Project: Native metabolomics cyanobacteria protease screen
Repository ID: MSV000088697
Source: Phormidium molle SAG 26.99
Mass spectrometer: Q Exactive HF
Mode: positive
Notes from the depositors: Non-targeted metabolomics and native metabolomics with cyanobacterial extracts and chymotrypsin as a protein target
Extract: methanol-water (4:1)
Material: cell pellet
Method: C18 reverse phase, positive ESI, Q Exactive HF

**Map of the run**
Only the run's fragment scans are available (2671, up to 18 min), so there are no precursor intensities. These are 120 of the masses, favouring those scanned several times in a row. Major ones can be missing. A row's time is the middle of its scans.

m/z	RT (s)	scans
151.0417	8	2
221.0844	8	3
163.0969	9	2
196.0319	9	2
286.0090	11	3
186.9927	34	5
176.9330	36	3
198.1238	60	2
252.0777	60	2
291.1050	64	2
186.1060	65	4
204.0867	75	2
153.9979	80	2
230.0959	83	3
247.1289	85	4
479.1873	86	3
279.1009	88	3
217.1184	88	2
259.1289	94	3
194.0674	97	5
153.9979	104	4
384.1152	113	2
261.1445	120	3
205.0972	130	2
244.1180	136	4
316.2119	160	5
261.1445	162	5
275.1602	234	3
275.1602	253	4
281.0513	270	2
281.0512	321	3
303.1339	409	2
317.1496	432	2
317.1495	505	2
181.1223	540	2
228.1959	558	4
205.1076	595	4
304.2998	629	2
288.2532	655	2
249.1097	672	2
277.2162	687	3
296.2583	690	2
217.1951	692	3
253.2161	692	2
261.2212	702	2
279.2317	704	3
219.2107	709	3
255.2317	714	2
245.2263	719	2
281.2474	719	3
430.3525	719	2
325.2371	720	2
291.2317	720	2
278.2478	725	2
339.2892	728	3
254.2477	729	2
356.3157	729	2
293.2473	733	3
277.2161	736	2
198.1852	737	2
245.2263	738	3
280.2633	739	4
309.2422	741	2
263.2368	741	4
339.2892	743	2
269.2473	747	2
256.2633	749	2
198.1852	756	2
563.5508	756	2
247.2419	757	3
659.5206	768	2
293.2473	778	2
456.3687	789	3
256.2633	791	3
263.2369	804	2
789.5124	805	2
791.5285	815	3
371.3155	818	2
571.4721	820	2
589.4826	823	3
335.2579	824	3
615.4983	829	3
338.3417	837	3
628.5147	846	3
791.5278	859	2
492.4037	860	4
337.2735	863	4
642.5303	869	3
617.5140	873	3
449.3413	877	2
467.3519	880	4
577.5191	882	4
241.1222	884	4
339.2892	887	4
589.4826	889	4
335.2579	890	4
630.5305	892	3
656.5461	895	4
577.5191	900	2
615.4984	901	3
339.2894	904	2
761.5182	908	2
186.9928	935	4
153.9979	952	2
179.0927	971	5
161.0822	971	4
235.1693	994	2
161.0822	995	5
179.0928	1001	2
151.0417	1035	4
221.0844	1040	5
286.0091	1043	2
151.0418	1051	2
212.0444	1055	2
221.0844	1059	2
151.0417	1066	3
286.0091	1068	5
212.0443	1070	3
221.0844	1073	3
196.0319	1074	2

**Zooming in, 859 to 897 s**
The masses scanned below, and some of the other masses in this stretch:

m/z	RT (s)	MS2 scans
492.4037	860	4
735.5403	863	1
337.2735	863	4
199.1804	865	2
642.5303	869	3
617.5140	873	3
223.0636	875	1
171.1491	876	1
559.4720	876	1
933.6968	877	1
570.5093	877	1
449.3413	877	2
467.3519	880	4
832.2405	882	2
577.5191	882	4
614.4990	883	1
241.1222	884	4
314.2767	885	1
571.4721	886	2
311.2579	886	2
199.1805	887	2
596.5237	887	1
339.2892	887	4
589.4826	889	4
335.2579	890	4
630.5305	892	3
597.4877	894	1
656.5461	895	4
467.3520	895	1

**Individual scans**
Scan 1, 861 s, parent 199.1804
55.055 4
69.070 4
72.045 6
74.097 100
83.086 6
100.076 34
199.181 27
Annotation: Likely formula C11H22N2O ([M+H]+, ion C11H23N2O+).
Structure candidates for C11H22N2O [M+H]+, most likely first: 3-cyclohexyl-1,1-diethylurea, CCN(CC)C(=O)NC1CCCCC1 (20%); other (80%)

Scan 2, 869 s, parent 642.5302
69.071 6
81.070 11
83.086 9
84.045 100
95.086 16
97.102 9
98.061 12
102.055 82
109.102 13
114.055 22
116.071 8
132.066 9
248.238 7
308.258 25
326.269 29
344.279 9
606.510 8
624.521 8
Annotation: Ion formula probably C37H72NO7+.

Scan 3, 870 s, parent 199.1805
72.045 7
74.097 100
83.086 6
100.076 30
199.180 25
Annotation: Likely formula C11H22N2O ([M+H]+, ion C11H23N2O+).
Structure candidates for C11H22N2O [M+H]+, most likely first: 3-cyclohexyl-1,1-diethylurea, CCN(CC)C(=O)NC1CCCCC1 (20%); other (80%)

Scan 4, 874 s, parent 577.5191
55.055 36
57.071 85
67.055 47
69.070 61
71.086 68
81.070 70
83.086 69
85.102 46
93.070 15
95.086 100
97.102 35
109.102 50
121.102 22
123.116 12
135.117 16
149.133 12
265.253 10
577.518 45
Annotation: Composition C37H69O4+; not identified further. Likely class: Glycerolipids.

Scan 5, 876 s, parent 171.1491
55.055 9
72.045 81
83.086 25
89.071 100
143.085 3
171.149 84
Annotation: Likely formula C9H18N2O ([M+H]+, ion C9H19N2O+).
Structure candidates for C9H18N2O [M+H]+, most likely first: 3-Cyclohexyl-1,1-dimethylurea, CN(C)C(=O)NC1CCCCC1 (28%); other (72%)

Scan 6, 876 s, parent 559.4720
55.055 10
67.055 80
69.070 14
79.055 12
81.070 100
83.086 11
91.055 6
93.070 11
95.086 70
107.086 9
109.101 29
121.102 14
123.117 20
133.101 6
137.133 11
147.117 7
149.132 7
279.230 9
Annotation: Ion formula probably C36H63O4+.

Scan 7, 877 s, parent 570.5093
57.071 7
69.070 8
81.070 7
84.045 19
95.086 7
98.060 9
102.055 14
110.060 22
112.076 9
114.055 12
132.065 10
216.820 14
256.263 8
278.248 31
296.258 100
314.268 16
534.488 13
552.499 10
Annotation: A weak lead: Cer 34:1;O4, C34H67NO5, [M+H]+.

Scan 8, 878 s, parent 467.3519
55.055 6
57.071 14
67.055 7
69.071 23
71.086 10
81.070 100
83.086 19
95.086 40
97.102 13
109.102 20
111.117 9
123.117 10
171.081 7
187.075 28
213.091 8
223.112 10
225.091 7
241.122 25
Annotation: Composition C31H47O3+; not identified further. Likely class: Prenol lipids.

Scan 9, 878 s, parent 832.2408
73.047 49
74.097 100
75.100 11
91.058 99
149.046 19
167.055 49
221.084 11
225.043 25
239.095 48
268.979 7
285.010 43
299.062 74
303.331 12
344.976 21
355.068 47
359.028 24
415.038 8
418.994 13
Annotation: Likely siloxane background ion.

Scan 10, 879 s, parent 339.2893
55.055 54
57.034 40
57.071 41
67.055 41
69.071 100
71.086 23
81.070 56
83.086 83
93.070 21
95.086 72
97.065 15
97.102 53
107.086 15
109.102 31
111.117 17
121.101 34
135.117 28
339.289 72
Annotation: Composition C21H39O3+; not identified further.

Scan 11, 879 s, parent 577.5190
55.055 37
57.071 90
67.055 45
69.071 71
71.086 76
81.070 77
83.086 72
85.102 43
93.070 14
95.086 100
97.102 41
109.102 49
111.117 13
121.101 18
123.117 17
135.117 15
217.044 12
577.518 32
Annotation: Composition C37H69O4+; not identified further.

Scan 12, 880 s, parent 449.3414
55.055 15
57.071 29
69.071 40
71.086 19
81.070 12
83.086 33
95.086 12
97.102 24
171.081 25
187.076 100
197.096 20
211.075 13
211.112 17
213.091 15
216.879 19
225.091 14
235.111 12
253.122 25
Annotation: Composition C31H45O2+; not identified further.

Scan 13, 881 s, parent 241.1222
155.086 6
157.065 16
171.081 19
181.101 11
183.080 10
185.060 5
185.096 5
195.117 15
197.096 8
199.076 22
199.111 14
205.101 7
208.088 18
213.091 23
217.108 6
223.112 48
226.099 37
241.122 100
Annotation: Composition C16H17O2+; not identified further.

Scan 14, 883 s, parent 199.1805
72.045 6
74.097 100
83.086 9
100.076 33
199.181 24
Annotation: Likely formula C11H22N2O ([M+H]+, ion C11H23N2O+). Likely class: Organic carbonic acids and derivatives.
Structure candidates for C11H22N2O [M+H]+, most likely first: 3-cyclohexyl-1,1-diethylurea, CCN(CC)C(=O)NC1CCCCC1 (20%); other (80%)

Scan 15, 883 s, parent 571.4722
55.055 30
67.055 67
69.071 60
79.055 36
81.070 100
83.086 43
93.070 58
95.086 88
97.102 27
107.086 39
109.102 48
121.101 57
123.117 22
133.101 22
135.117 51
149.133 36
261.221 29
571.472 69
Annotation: Composition C37H63O4+; not identified further. Likely class: Glycerolipids.

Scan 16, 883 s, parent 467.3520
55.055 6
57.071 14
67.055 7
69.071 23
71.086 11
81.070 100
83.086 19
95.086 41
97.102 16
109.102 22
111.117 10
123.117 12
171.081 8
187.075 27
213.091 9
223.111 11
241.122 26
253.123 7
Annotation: Composition C31H47O3+; not identified further. Likely class: Prenol lipids.

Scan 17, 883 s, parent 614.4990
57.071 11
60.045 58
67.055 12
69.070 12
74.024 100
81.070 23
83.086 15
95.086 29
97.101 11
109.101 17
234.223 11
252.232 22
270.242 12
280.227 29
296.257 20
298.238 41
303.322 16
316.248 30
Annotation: Ion formula probably C35H68NO7+.

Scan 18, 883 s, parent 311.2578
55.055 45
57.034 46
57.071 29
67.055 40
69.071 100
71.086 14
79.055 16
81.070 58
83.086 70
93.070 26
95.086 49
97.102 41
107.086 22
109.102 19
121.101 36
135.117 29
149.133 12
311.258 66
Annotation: Composition C19H35O3+; not identified further.

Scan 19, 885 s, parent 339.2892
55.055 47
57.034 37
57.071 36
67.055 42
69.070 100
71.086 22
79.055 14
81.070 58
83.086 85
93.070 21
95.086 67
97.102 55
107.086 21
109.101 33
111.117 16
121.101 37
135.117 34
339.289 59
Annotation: Likely formula C21H40O4 ([M+H-H2O]+, ion C21H39O3+). Likely class: Glycerolipids.

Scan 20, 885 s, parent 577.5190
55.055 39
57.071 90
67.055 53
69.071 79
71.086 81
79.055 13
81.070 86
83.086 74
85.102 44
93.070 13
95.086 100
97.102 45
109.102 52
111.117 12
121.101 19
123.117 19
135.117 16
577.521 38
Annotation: Ion formula probably C37H69O4+.

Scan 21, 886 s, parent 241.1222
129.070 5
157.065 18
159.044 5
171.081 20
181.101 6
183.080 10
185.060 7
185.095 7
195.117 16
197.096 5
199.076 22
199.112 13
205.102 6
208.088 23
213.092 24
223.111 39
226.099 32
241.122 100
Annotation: Composition C16H17O2+; not identified further.

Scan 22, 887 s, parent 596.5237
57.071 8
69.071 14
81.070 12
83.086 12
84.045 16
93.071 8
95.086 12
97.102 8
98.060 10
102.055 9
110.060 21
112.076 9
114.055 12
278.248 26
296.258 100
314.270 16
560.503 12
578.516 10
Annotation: Ion formula probably C36H70NO5+.

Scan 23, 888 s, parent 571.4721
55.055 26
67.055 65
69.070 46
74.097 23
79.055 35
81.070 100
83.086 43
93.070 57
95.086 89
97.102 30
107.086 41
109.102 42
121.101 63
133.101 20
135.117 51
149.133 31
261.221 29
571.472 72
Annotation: Ion formula probably C37H63O4+.

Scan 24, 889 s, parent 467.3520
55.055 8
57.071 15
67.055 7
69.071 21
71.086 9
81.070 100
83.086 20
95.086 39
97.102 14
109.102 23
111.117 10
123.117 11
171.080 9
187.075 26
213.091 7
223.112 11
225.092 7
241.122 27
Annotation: Composition C31H47O3+; not identified further.

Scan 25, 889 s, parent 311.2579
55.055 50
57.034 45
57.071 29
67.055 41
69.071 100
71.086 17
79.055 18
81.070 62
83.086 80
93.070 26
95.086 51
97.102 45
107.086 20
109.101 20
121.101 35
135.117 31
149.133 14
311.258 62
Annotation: Composition C19H35O3+; not identified further.

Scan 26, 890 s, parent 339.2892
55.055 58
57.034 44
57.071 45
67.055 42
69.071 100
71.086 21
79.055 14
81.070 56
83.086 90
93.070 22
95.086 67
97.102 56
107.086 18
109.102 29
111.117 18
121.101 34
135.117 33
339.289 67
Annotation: Composition C21H39O3+; not identified further.

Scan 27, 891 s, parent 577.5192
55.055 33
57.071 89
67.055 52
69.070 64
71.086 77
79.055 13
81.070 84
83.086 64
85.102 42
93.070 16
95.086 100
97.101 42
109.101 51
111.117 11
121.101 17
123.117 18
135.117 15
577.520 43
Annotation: Ion formula probably C37H69O4+.

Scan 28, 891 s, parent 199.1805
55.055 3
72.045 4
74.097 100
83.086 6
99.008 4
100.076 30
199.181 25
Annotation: Likely formula C11H22N2O ([M+H]+, ion C11H23N2O+).
Structure candidates for C11H22N2O [M+H]+, most likely first: 3-cyclohexyl-1,1-diethylurea, CCN(CC)C(=O)NC1CCCCC1 (20%); other (80%)

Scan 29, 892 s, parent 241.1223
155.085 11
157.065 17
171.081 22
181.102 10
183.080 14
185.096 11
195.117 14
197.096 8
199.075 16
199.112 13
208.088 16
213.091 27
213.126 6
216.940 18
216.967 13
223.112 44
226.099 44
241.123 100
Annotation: Composition C16H17O2+; not identified further.

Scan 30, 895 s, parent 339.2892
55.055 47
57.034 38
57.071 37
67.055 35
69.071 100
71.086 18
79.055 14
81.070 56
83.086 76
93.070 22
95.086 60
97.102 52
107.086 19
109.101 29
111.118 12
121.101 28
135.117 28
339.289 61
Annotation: Likely formula C21H40O4 ([M+H-H2O]+, ion C21H39O3+). Likely class: Glycerolipids.

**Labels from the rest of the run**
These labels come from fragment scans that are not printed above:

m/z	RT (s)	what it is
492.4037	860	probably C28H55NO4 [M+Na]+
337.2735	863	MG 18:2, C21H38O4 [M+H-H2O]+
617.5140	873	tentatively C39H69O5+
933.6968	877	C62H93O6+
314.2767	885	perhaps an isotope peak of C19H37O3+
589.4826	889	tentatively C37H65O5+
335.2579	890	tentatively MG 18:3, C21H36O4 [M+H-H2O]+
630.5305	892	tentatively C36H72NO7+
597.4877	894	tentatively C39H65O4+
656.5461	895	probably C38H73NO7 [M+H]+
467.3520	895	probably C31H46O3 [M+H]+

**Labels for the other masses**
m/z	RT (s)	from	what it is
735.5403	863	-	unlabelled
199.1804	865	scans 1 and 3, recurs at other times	probably C11H22N2O [M+H]+ (perhaps background, or a peak's tail)
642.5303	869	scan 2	tentatively C37H72NO7+
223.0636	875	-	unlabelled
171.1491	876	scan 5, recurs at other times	probably C9H18N2O [M+H]+ (perhaps background, or a peak's tail)
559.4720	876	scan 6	tentatively C36H63O4+
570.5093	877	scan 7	tentatively Cer 34:1;O4, C34H67NO5 [M+H]+
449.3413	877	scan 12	C31H45O2+
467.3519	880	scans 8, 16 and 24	C31H47O3+
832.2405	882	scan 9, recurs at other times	probably a siloxane background ion (perhaps background, or a peak's tail)
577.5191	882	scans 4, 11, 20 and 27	C37H69O4+
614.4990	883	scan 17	tentatively C35H68NO7+
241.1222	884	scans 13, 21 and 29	C16H17O2+
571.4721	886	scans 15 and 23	C37H63O4+
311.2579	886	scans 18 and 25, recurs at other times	C19H35O3+ (perhaps background, or a peak's tail)
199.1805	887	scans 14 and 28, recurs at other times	probably C11H22N2O [M+H]+ (perhaps background, or a peak's tail)
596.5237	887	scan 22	tentatively C36H70NO5+
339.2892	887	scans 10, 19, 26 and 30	probably C21H40O4 [M+H-H2O]+